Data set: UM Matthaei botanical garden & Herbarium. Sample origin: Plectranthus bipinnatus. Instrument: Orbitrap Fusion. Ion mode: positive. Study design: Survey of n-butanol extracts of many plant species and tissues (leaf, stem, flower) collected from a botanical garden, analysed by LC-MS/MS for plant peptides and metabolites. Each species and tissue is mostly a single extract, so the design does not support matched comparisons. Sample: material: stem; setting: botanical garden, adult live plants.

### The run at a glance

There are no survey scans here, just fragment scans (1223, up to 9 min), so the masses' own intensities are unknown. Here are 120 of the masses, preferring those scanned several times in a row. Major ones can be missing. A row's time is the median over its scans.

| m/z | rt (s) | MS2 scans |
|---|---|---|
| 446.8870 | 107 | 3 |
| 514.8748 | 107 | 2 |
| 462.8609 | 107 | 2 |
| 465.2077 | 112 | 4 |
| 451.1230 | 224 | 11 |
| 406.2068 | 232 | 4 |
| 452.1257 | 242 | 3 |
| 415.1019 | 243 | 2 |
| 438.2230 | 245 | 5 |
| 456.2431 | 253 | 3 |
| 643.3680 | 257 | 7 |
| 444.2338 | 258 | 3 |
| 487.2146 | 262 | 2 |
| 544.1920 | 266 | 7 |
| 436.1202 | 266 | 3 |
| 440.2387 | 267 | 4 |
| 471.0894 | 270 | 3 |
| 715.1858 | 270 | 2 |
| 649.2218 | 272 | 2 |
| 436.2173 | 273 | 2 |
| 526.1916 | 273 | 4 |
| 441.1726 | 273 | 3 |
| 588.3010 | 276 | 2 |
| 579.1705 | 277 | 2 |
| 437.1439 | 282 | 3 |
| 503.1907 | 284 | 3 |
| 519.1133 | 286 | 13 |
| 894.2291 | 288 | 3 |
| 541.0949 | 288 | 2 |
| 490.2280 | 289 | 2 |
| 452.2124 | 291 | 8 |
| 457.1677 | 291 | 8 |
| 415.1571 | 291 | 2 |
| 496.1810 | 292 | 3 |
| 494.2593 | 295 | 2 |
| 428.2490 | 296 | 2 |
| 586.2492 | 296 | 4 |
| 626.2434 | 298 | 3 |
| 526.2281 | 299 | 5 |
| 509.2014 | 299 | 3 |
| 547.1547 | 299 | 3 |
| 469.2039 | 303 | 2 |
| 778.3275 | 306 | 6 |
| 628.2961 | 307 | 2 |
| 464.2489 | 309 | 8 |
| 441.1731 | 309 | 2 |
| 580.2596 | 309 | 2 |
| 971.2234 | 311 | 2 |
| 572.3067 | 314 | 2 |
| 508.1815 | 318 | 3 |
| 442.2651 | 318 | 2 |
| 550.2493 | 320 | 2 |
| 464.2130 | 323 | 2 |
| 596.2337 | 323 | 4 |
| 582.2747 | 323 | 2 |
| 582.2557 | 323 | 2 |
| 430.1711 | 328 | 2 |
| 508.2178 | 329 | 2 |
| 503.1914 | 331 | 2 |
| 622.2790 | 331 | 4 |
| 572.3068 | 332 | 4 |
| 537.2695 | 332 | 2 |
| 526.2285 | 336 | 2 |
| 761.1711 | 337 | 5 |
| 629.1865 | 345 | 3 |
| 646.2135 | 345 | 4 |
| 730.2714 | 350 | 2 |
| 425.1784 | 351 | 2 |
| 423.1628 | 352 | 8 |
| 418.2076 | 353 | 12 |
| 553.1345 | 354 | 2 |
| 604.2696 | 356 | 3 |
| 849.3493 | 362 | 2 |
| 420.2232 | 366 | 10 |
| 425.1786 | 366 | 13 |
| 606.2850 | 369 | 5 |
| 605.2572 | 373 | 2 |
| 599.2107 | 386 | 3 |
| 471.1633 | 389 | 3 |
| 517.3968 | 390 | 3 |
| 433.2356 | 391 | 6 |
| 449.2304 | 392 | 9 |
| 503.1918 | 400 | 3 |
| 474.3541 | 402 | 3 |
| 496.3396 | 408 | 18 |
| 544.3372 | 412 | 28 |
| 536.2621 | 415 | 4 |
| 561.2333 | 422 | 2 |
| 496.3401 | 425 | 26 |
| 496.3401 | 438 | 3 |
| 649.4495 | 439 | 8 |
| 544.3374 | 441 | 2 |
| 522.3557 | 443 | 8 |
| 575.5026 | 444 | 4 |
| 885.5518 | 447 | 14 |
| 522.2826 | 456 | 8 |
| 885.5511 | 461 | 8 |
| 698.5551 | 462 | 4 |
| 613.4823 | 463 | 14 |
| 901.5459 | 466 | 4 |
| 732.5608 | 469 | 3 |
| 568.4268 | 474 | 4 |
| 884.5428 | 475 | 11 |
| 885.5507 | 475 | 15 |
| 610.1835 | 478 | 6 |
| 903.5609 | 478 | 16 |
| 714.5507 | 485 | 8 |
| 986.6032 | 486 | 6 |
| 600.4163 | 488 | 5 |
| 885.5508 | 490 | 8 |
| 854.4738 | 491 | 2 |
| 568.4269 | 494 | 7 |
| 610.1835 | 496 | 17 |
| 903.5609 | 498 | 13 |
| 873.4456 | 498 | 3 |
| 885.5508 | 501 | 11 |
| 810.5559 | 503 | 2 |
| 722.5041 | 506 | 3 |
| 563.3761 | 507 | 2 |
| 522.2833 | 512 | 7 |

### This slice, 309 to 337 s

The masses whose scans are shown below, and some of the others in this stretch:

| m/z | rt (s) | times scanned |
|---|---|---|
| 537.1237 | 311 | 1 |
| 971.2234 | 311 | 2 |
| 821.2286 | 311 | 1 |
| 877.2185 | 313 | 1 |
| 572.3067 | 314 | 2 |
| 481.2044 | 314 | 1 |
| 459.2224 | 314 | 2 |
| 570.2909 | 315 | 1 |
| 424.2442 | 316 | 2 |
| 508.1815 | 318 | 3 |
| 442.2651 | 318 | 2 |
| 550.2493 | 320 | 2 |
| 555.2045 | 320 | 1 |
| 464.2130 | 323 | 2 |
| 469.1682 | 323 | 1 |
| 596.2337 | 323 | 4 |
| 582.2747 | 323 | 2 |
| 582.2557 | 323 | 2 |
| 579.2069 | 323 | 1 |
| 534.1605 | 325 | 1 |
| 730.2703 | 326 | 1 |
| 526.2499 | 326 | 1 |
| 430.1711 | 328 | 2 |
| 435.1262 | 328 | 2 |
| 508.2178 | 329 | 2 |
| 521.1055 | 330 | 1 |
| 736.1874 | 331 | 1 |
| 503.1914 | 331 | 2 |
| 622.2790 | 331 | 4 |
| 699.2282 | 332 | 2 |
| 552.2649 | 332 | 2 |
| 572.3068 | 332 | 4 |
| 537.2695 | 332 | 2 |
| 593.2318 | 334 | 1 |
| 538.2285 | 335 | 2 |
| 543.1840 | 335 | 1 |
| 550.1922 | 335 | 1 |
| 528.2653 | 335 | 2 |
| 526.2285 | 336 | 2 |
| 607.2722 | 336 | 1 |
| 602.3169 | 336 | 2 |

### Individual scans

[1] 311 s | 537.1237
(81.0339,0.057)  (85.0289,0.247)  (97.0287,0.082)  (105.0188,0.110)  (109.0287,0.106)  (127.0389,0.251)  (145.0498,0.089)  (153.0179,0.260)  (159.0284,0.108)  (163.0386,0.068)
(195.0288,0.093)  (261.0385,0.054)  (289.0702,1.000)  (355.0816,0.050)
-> [M+H]+ of C24H24O14; a weak lead is O=C(O)CC(=O)OCC1OC(Oc2cc(O)c3c(c2)OC(c2ccc(O)c(O)c2)CC3=O)C(O)C(O)C1O or something close to it. Estimated probability 0.53. Likely class: Flavonoids.
Structure candidates for C24H24O14 [M+H]+, most likely first: O=C(O)CC(=O)OCC1OC(Oc2cc(O)c3c(c2)OC(c2ccc(O)c(O)c2)CC3=O)C(O)C(O)C1O: 0.38 | O=C(O)CC(=O)OCC1OC(Oc2cc(O)cc3c2C(=O)CC(c2ccc(O)c(O)c2)O3)C(O)C(O)C1O (in silico): 0.06 | none of these: 0.56
Peak assignments: m/z 81.0339 C5H5O+ | m/z 85.0289 C4H5O2+ | m/z 97.0287 C5H5O2+ | m/z 105.0188 C3H5O4+ | m/z 109.0287 C6H5O2+ | m/z 127.0389 C6H7O3+ | m/z 145.0498 C6H9O4+ | m/z 153.0179 C7H5O4+ | m/z 159.0284 C6H7O5+ | m/z 163.0386 C9H7O3+ | m/z 195.0288 C9H7O5+ | m/z 261.0385 C13H9O6+ | m/z 289.0702 C15H13O6+ | m/z 355.0816 C19H15O7+

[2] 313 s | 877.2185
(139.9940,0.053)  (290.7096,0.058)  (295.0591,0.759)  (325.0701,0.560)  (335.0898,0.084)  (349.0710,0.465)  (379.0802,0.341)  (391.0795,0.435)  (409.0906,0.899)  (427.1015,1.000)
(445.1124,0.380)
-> [M+H]+ of C43H40O20; a weak lead is O=c1cc(-c2ccc(O)cc2)oc2c(Cc3c(O)c(C4OC(CO)C(O)C(O)C4O)c(O)c4c(=O)cc(-c5ccc(O)cc5)oc34)c(O)c(C3OC(CO)C(O)C(O)C3O)c(O)c12 or something close to it. Estimated probability 0.50. Likely class: Flavonoids.
Structure candidates for C43H40O20 [M+H]+, most likely first: O=c1cc(-c2ccc(O)cc2)oc2c(Cc3c(O)c(C4OC(CO)C(O)C(O)C4O)c(O)c4c(=O)cc(-c5ccc(O)cc5)oc34)c(O)c(C3OC(CO)C(O)C(O)C3O)c(O)c12: 0.35 | none of these: 0.65
Peak assignments: m/z 295.0591 C17H11O5+ | m/z 325.0701 C18H13O6+ | m/z 349.0710 C20H13O6+ | m/z 379.0802 C21H15O7+ | m/z 409.0906 C22H17O8+ | m/z 427.1015 C22H19O9+ | m/z 445.1124 C22H21O10+

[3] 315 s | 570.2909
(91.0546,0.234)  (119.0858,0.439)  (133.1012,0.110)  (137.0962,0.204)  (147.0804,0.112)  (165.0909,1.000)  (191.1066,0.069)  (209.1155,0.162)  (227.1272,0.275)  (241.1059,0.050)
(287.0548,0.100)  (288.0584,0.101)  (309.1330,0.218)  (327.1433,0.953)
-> By mass alone: 165.0909 C10H13O2+, 137.0962 C9H13O+, 133.1012 C10H13+, 119.0858 C9H11+, 91.0546 C7H7+. Commonly read as 91.0546 (benzyl or tropylium), though other structures fit. Formula: undetermined. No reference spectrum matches.

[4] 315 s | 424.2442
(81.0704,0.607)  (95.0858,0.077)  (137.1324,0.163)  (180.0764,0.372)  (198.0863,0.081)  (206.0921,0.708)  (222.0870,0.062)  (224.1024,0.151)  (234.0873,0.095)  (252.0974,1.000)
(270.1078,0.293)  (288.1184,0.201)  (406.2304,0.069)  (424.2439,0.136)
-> Ion formula probably C21H34N3O6+. Estimated probability 0.73.
Peak assignments: m/z 81.0704 C6H9+ | m/z 95.0858 C7H11+ | m/z 137.1324 C10H17+ | m/z 180.0764 C8H10N3O2+ | m/z 198.0863 C8H12N3O3+ | m/z 206.0921 C10H12N3O2+ | m/z 222.0870 C10H12N3O3+ | m/z 224.1024 C10H14N3O3+ | m/z 234.0873 C11H12N3O3+ | m/z 252.0974 C11H14N3O4+ | m/z 270.1078 C11H16N3O5+ | m/z 288.1184 C11H18N3O6+ | m/z 424.2439 C21H34N3O6+ precursor

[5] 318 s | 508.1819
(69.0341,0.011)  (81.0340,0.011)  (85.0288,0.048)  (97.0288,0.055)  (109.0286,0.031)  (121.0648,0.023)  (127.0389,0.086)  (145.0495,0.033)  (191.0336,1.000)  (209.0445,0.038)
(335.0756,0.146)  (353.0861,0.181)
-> Likely formula C24H26O11 ([M+NH4]+, ion C24H30NO11+). Estimated probability 0.97.
Peak assignments: m/z 85.0288 C4H5O2+ | m/z 97.0288 C5H5O2+ | m/z 127.0389 C6H7O3+ | m/z 191.0336 C10H7O4+ | m/z 335.0756 C16H15O8+ | m/z 353.0861 C16H17O9+

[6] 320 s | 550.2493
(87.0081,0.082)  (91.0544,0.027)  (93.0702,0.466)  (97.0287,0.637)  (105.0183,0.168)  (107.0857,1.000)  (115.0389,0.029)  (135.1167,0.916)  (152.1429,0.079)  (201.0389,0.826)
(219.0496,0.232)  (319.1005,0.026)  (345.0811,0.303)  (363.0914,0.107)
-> Likely formula C24H36O13 ([M+NH4]+, ion C24H40NO13+). Estimated probability 1.00. Likely class: Prenol lipids.
Peak assignments: m/z 87.0081 C3H3O3+ | m/z 93.0702 C7H9+ | m/z 97.0287 C5H5O2+ | m/z 105.0183 C3H5O4+ | m/z 107.0857 C8H11+ | m/z 135.1167 C10H15+ | m/z 152.1429 C10H18N+ | m/z 201.0389 C8H9O6+ | m/z 219.0496 C8H11O7+ | m/z 345.0811 C14H17O10+ | m/z 363.0914 C14H19O11+

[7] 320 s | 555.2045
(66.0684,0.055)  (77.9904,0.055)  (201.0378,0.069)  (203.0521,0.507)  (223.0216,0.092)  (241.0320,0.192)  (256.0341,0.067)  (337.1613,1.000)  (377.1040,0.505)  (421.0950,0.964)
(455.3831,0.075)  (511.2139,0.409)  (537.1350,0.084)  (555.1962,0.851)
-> Elutes with scan 6, and the two masses fit one molecule, C24H36O13, as [M+NH4]+ there and [M+Na]+ here. Without that clue: Mass differences fit CO2 to 511.2139. Ranked ion formulas (unconfirmed): C24H36NaO13+ 0.79; C30H35O8S+ 0.12. Top candidate: [M+Na]+ of C24H36O13. If C24H36NaO13+: fragment formulas: 511.2139 C23H36NaO11+, 421.0950 C14H22NaO13+, 377.1040 C13H22NaO11+, 337.1613 C16H26NaO6+, 241.0320 C8H10NaO7+, 223.0216 C8H8NaO6+, 203.0521 C6H12NaO6+, 201.0378 C6H10NaO6+. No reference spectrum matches.

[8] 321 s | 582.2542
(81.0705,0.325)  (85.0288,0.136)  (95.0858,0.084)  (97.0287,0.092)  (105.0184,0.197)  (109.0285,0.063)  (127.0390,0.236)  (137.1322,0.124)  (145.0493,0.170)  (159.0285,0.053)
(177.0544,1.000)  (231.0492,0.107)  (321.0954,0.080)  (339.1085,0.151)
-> Ion formula probably C28H40NO12+. A better scan would help confirm this. Estimated probability 0.75.
Peak assignments: m/z 81.0705 C6H9+ | m/z 85.0288 C4H5O2+ | m/z 95.0858 C7H11+ | m/z 97.0287 C5H5O2+ | m/z 105.0184 C3H5O4+ | m/z 109.0285 C6H5O2+ | m/z 127.0390 C6H7O3+ | m/z 137.1322 C10H17+ | m/z 145.0493 C6H9O4+ | m/z 159.0285 C6H7O5+ | m/z 177.0544 C10H9O3+ | m/z 231.0492 C9H11O7+

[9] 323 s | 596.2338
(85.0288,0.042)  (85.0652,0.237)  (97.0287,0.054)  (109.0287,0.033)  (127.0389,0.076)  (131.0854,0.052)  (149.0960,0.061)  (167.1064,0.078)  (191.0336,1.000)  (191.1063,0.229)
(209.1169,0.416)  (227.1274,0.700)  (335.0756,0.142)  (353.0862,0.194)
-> Likely formula C28H34O13 ([M+NH4]+, ion C28H38NO13+). Estimated probability 0.99. Likely class: Fatty Acyls.
Peak assignments: m/z 85.0288 C4H5O2+ | m/z 85.0652 C5H9O+ | m/z 97.0287 C5H5O2+ | m/z 127.0389 C6H7O3+ | m/z 131.0854 C10H11+ | m/z 149.0960 C10H13O+ | m/z 167.1064 C10H15O2+ | m/z 191.0336 C10H7O4+ | m/z 191.1063 C12H15O2+ | m/z 209.1169 C12H17O3+ | m/z 227.1274 C12H19O4+ | m/z 335.0756 C16H15O8+ | m/z 353.0862 C16H17O9+

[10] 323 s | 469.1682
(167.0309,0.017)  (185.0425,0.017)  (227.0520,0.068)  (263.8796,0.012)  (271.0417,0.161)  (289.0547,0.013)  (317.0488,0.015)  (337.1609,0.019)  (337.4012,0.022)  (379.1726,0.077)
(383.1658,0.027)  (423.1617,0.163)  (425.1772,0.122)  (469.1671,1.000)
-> Likely formula C20H30O11 ([M+Na]+, ion C20H30NaO11+). Estimated probability 0.94.
Peak assignments: m/z 167.0309 C6H8NaO4+ | m/z 185.0425 C6H10NaO5+ | m/z 227.0520 C8H12NaO6+ | m/z 271.0417 C9H12NaO8+ | m/z 289.0547 C11H13O9+ | m/z 337.1609 C16H26NaO6+ | m/z 379.1726 C18H28NaO7+ | m/z 423.1617 C19H28NaO9+ | m/z 425.1772 C19H30NaO9+ | m/z 469.1671 C20H30NaO11+ precursor

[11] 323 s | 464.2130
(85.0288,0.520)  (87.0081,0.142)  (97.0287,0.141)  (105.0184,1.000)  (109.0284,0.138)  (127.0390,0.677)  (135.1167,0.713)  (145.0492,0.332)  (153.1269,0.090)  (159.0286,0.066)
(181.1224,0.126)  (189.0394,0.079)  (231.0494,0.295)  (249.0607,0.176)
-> Comes out with scan 10, and together they fit one molecule, C20H30O11, as [M+Na]+ there and [M+NH4]+ here. The ion is then C20H34NO11+.
Peak assignments: m/z 85.0288 C4H5O2+ | m/z 87.0081 C3H3O3+ | m/z 97.0287 C5H5O2+ | m/z 105.0184 C3H5O4+ | m/z 109.0284 C6H5O2+ | m/z 127.0390 C6H7O3+ | m/z 135.1167 C10H15+ | m/z 145.0492 C6H9O4+ | m/z 153.1269 C10H17O+ | m/z 159.0286 C6H7O5+ | m/z 181.1224 C11H17O2+ | m/z 189.0394 C7H9O6+ | m/z 231.0494 C9H11O7+ | m/z 249.0607 C9H13O8+

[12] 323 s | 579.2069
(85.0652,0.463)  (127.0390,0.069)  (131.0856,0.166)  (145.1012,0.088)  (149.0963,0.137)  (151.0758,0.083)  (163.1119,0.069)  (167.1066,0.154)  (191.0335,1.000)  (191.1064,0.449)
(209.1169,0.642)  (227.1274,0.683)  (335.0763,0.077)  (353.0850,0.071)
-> Appears at about the same time as scan 9, and the two masses fit one molecule, C28H34O13, as [M+NH4]+ there and [M+H]+ here. The ion is then C28H35O13+.
Peak assignments: m/z 85.0652 C5H9O+ | m/z 127.0390 C6H7O3+ | m/z 131.0856 C10H11+ | m/z 145.1012 C11H13+ | m/z 149.0963 C10H13O+ | m/z 151.0758 C9H11O2+ | m/z 163.1119 C11H15O+ | m/z 167.1066 C10H15O2+ | m/z 191.0335 C10H7O4+ | m/z 191.1064 C12H15O2+ | m/z 209.1169 C12H17O3+ | m/z 227.1274 C12H19O4+ | m/z 335.0763 C16H15O8+

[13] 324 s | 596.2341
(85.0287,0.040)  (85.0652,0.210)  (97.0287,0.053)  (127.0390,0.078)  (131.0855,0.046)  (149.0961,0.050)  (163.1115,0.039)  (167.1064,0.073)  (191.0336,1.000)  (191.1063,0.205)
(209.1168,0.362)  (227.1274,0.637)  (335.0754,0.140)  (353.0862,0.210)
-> Likely formula C28H34O13 ([M+NH4]+, ion C28H38NO13+). Estimated probability 0.99. Likely class: Fatty Acyls.
Peak assignments: m/z 85.0652 C5H9O+ | m/z 97.0287 C5H5O2+ | m/z 127.0390 C6H7O3+ | m/z 131.0855 C10H11+ | m/z 149.0961 C10H13O+ | m/z 167.1064 C10H15O2+ | m/z 191.0336 C10H7O4+ | m/z 191.1063 C12H15O2+ | m/z 209.1168 C12H17O3+ | m/z 227.1274 C12H19O4+ | m/z 335.0754 C16H15O8+ | m/z 353.0862 C16H17O9+

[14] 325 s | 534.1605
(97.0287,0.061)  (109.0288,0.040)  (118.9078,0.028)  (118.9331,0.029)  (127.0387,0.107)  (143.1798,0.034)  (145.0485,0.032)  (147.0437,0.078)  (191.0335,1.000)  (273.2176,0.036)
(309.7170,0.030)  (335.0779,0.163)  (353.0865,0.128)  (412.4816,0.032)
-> Composition C25H28NO12+; not identified further. Estimated probability 0.93.
Peak assignments: m/z 97.0287 C5H5O2+ | m/z 109.0288 C6H5O2+ | m/z 127.0387 C6H7O3+ | m/z 147.0437 C9H7O2+ | m/z 191.0335 C10H7O4+ | m/z 335.0779 C19H13NO5+• | m/z 353.0865 C16H17O9+

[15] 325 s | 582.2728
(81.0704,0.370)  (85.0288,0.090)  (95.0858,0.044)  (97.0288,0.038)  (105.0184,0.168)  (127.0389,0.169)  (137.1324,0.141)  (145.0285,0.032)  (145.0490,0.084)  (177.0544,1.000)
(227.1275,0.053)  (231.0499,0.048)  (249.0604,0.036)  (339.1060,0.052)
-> By mass alone: 137.1324 C10H17+, 127.0389 C6H7O3+, 105.0184 C3H5O4+, 85.0288 C4H5O2+. Formula: undetermined. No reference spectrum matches.

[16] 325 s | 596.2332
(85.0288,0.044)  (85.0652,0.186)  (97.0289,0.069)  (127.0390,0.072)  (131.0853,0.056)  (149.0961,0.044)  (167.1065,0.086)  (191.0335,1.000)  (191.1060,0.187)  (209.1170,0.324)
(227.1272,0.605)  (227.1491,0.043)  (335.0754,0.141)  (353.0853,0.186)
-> Likely formula C28H34O13 ([M+NH4]+, ion C28H38NO13+). Estimated probability 0.99. Likely class: Fatty Acyls.
Peak assignments: m/z 85.0288 C4H5O2+ | m/z 85.0652 C5H9O+ | m/z 97.0289 C5H5O2+ | m/z 127.0390 C6H7O3+ | m/z 131.0853 C10H11+ | m/z 149.0961 C10H13O+ | m/z 167.1065 C10H15O2+ | m/z 191.0335 C10H7O4+ | m/z 191.1060 C12H15O2+ | m/z 209.1170 C12H17O3+ | m/z 227.1272 C12H19O4+ | m/z 335.0754 C16H15O8+

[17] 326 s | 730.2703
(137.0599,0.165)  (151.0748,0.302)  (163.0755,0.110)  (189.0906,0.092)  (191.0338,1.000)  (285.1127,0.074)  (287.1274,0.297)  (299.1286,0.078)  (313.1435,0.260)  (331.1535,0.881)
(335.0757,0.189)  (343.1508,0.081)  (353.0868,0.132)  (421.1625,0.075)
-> By mass alone: 137.0599 C8H9O2+. Formula: undetermined. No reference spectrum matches.

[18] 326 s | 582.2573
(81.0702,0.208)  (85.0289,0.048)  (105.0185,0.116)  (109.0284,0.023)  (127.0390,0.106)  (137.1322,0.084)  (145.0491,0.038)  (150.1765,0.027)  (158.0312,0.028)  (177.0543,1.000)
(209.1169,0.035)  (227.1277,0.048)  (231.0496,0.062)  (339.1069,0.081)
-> By mass alone: 137.1322 C10H17+, 127.0390 C6H7O3+, 105.0185 C3H5O4+, 81.0702 C6H9+. Formula: undetermined. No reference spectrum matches.

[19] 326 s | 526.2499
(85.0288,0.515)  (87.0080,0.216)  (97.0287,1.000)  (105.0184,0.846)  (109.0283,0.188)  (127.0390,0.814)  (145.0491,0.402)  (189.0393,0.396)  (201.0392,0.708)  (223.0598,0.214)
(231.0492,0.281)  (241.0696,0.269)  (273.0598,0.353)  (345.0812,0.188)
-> Ion formula probably C22H40NO13+. Estimated probability 0.53.
Peak assignments: m/z 85.0288 C4H5O2+ | m/z 87.0080 C3H3O3+ | m/z 97.0287 C5H5O2+ | m/z 105.0184 C3H5O4+ | m/z 109.0283 C6H5O2+ | m/z 127.0390 C6H7O3+ | m/z 145.0491 C6H9O4+ | m/z 189.0393 C7H9O6+ | m/z 201.0392 C8H9O6+ | m/z 223.0598 C11H11O5+ | m/z 231.0492 C9H11O7+ | m/z 241.0696 C11H13O6+ | m/z 273.0598 C11H13O8+

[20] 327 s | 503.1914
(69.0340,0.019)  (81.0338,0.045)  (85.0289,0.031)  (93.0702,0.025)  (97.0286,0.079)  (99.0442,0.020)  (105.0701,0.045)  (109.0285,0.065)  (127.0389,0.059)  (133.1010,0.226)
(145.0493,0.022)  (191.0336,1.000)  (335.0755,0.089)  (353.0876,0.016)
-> Composition C26H31O10+; not identified further. Estimated probability 0.94.
Peak assignments: m/z 81.0338 C5H5O+ | m/z 97.0286 C5H5O2+ | m/z 105.0701 C8H9+ | m/z 109.0285 C6H5O2+ | m/z 127.0389 C6H7O3+ | m/z 133.1010 C10H13+ | m/z 191.0336 C10H7O4+ | m/z 335.0755 C16H15O8+

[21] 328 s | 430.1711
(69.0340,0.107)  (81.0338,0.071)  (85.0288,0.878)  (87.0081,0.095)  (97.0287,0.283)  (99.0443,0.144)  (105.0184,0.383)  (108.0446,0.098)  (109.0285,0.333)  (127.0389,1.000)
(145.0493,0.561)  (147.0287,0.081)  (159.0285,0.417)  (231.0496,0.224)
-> [M+NH4]+ of C19H24O10; a weak lead is C=CCc1ccc(OC2OC(COC(=O)CC(=O)O)C(O)C(O)C2O)c(OC)c1 or something close to it. Estimated probability 0.50.
Structure candidates for C19H24O10 [M+NH4]+, most likely first: C=CCc1ccc(OC2OC(COC(=O)CC(=O)O)C(O)C(O)C2O)c(OC)c1: 0.26 | none of these: 0.74
Peak assignments: m/z 69.0340 C4H5O+ | m/z 81.0338 C5H5O+ | m/z 85.0288 C4H5O2+ | m/z 87.0081 C3H3O3+ | m/z 97.0287 C5H5O2+ | m/z 99.0443 C5H7O2+ | m/z 105.0184 C3H5O4+ | m/z 109.0285 C6H5O2+ | m/z 127.0389 C6H7O3+ | m/z 145.0493 C6H9O4+ | m/z 147.0287 C5H7O5+ | m/z 159.0285 C6H7O5+ | m/z 231.0496 C9H11O7+

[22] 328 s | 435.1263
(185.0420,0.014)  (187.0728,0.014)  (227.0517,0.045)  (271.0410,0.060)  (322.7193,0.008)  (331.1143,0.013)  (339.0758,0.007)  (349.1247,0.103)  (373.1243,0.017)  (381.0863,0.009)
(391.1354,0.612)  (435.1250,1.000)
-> Elutes with scan 21, and the two masses fit one molecule, C19H24O10, as [M+NH4]+ there and [M+Na]+ here. So this ion is probably C19H24NaO10+.
Structure candidates for C19H24O10 [M+Na]+, most likely first: C=CCc1ccc(OC2OC(COC(=O)CC(=O)O)C(O)C(O)C2O)c(OC)c1: 0.45 | none of these: 0.55
Peak assignments: m/z 227.0517 C8H12NaO6+ | m/z 349.1247 C16H22NaO7+ | m/z 391.1354 C18H24NaO8+ | m/z 435.1250 C19H24NaO10+ precursor

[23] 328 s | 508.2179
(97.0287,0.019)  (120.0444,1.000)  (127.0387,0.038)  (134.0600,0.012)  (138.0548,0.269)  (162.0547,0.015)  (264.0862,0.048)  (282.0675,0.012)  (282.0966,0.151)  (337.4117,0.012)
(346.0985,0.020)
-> Ion formula probably C25H34NO10+. A better scan would help confirm this. Estimated probability 0.78.
Peak assignments: m/z 264.0862 C13H14NO5+ | m/z 282.0966 C13H16NO6+

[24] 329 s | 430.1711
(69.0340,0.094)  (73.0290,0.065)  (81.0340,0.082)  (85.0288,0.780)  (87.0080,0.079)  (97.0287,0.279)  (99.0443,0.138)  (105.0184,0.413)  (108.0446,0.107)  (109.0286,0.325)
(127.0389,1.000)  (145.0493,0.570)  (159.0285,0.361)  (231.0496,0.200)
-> [M+NH4]+ of C19H24O10; a weak lead is C=CCc1ccc(OC2OC(COC(=O)CC(=O)O)C(O)C(O)C2O)c(OC)c1 or something close to it. Estimated probability 0.50.
Structure candidates for C19H24O10 [M+NH4]+, most likely first: C=CCc1ccc(OC2OC(COC(=O)CC(=O)O)C(O)C(O)C2O)c(OC)c1: 0.26 | none of these: 0.74
Peak assignments: m/z 69.0340 C4H5O+ | m/z 73.0290 C3H5O2+ | m/z 81.0340 C5H5O+ | m/z 85.0288 C4H5O2+ | m/z 87.0080 C3H3O3+ | m/z 97.0287 C5H5O2+ | m/z 99.0443 C5H7O2+ | m/z 105.0184 C3H5O4+ | m/z 109.0286 C6H5O2+ | m/z 127.0389 C6H7O3+ | m/z 145.0493 C6H9O4+ | m/z 159.0285 C6H7O5+ | m/z 231.0496 C9H11O7+

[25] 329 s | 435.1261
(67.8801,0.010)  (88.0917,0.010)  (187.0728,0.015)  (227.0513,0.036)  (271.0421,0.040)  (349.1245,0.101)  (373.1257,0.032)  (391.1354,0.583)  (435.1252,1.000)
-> Appears at about the same time as scan 21, and the two masses fit one molecule, C19H24O10, as [M+NH4]+ there and [M+Na]+ here. That would make the ion C19H24NaO10+.
Structure candidates for C19H24O10 [M+Na]+, most likely first: C=CCc1ccc(OC2OC(COC(=O)CC(=O)O)C(O)C(O)C2O)c(OC)c1: 0.45 | none of these: 0.55
Peak assignments: m/z 271.0421 C9H12NaO8+ | m/z 349.1245 C16H22NaO7+ | m/z 373.1257 C18H22NaO7+ | m/z 391.1354 C18H24NaO8+ | m/z 435.1252 C19H24NaO10+ precursor

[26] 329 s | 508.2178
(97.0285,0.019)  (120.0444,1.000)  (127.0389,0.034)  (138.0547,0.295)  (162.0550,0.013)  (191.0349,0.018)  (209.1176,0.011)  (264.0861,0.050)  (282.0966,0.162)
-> Ion formula probably C25H34NO10+. A better scan would help confirm this. Estimated probability 0.76.
Peak assignments: m/z 264.0861 C13H14NO5+ | m/z 282.0966 C13H16NO6+

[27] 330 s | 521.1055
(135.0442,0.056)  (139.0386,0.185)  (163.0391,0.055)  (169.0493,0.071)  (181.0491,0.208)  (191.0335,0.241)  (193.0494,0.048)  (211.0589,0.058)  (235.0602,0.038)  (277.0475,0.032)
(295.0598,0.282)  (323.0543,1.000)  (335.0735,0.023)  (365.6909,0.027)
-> Likely formula C27H20O11 ([M+H]+, ion C27H21O11+). Estimated probability 0.89.
Structure candidates for C27H22O12 [M+H-H2O]+, most likely first: Lithospermic acid, O=C(C=Cc1ccc(O)c2c1C(C(=O)O)C(c1ccc(O)c(O)c1)O2)OC(Cc1ccc(O)c(O)c1)C(=O)O: 0.09 | O=C(O)C=Cc1ccc(O)c2c1C(C(=O)OC(Cc1ccc(O)c(O)c1)C(=O)O)C(c1ccc(O)c(O)c1)O2: 0.08 | none of these: 0.83
Peak assignments: m/z 135.0442 C8H7O2+ | m/z 139.0386 C7H7O3+ | m/z 163.0391 C9H7O3+ | m/z 169.0493 C8H9O4+ | m/z 181.0491 C9H9O4+ | m/z 191.0335 C10H7O4+ | m/z 193.0494 C10H9O4+ | m/z 295.0598 C17H11O5+ | m/z 323.0543 C18H11O6+

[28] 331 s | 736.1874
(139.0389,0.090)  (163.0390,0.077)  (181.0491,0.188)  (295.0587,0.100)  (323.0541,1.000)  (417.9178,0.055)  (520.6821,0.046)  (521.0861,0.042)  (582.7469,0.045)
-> Formula C36H30O16, ion [M+NH4]+. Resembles Salvianolic acid B (O=C(C=Cc1ccc(O)c2c1C(C(=O)OC(Cc1ccc(O)c(O)c1)C(=O)O)C(c1ccc(O)c(O)c1)O2)OC(Cc1ccc(O)c(O)c1)C(=O)O) but not peak for peak; possibly an isomer. Compound class: Phenylpropanoids and polyketides > 2-arylbenzofuran flavonoids.
Peak assignments: m/z 139.0389 C7H7O3+ | m/z 163.0390 C9H7O3+ | m/z 181.0491 C9H9O4+ | m/z 323.0541 C18H11O6+

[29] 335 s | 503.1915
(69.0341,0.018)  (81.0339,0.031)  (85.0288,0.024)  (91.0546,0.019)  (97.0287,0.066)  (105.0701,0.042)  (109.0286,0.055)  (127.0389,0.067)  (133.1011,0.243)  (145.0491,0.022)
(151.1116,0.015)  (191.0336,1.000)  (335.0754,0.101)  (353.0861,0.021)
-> Composition C26H31O10+; not identified further. Estimated probability 0.94.
Peak assignments: m/z 97.0287 C5H5O2+ | m/z 105.0701 C8H9+ | m/z 109.0286 C6H5O2+ | m/z 127.0389 C6H7O3+ | m/z 133.1011 C10H13+ | m/z 191.0336 C10H7O4+ | m/z 335.0754 C16H15O8+

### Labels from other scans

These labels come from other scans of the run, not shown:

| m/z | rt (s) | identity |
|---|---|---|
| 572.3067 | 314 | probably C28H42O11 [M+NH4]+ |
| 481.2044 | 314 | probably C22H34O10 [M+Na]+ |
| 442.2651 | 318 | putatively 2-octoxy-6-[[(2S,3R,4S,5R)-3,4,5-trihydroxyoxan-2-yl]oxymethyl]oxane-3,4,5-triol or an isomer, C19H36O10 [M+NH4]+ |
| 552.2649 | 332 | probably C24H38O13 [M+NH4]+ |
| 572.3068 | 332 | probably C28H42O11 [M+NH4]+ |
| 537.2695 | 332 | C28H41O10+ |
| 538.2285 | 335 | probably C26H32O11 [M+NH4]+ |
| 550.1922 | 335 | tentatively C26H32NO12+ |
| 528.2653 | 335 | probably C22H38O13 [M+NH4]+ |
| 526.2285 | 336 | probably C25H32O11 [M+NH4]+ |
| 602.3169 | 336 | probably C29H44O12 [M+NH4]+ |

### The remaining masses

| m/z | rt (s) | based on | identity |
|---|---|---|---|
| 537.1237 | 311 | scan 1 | tentatively O=C(O)CC(=O)OCC1OC(Oc2cc(O)c3c(c2)OC(c2ccc(O)c(O)c2)CC3=O)C(O)C(O)C1O or an isomer, C24H24O14 [M+H]+ |
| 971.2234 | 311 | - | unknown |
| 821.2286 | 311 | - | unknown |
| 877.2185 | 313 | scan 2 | tentatively O=c1cc(-c2ccc(O)cc2)oc2c(Cc3c(O)c(C4OC(CO)C(O)C(O)C4O)c(O)c4c(=O)cc(-c5ccc(O)cc5)oc34)c(O)c(C3OC(CO)C(O)C(O)C3O)c(O)c12 or an isomer, C43H40O20 [M+H]+ |
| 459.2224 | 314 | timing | probably [M+H]+ of the molecule that gives 481.2044 (C22H34O10) |
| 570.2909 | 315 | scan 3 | unknown |
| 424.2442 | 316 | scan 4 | tentatively C21H34N3O6+ |
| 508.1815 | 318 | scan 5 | probably C24H26O11 [M+NH4]+ |
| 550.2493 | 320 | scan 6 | probably C24H36O13 [M+NH4]+ |
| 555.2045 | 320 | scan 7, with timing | probably [M+Na]+ of the molecule that gives 550.2493 (C24H36O13) |
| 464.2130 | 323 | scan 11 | probably C20H30O11 [M+NH4]+ |
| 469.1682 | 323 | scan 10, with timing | probably [M+Na]+ of the molecule that gives 464.2130 (C20H30O11) |
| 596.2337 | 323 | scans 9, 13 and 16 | probably C28H34O13 [M+NH4]+ |
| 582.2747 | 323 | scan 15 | unknown |
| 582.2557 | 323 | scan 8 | tentatively C28H40NO12+ |
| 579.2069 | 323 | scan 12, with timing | probably [M+H]+ of the molecule that gives 596.2337 (C28H34O13) |
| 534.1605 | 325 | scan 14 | C25H28NO12+ |
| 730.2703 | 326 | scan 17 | unknown |
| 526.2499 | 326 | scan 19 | tentatively C22H40NO13+ |
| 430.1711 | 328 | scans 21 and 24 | tentatively C=CCc1ccc(OC2OC(COC(=O)CC(=O)O)C(O)C(O)C2O)c(OC)c1 or an isomer, C19H24O10 [M+NH4]+ |
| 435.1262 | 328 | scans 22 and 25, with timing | probably [M+Na]+ of the molecule that gives 430.1711 (C19H24O10) |
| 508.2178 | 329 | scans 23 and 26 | tentatively C25H34NO10+ |
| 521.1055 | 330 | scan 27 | probably C27H20O11 [M+H]+ |
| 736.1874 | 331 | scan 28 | tentatively Salvianolic acid B or an isomer, C36H30O16 [M+NH4]+ |
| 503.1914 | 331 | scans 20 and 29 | C26H31O10+ |
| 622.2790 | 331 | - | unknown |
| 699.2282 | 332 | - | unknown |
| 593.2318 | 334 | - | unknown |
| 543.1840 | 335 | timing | probably [M+Na]+ of the molecule that gives 538.2285 (C26H32O11) |
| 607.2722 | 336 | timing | probably [M+Na]+ of the molecule that gives 602.3169 (C29H44O12) |

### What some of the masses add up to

- At 314 s, 2 masses probably come from one molecule, C22H34O10: 481.2044 [M+Na]+ and 459.2224 [M+H]+.
- At 320 s, 2 masses probably come from one molecule, C24H36O13: 550.2493 [M+NH4]+ and 555.2045 [M+Na]+.
- At 323 s, 2 masses probably come from one molecule, C20H30O11: 464.2130 [M+NH4]+ and 469.1682 [M+Na]+.
- At 323 s, 2 masses probably come from one molecule, C28H34O13: 596.2337 [M+NH4]+ and 579.2069 [M+H]+.
- At 328 s, 2 masses probably come from one molecule, tentatively C=CCc1ccc(OC2OC(COC(=O)CC(=O)O)C(O)C(O)C2O)c(OC)c1 or an isomer (C19H24O10): 430.1711 [M+NH4]+ and 435.1262 [M+Na]+.
- At 335 s, 2 masses probably come from one molecule, C26H32O11: 538.2285 [M+NH4]+ and 543.1840 [M+Na]+.
- At 336 s, 2 masses probably come from one molecule, C29H44O12: 602.3169 [M+NH4]+ and 607.2722 [M+Na]+.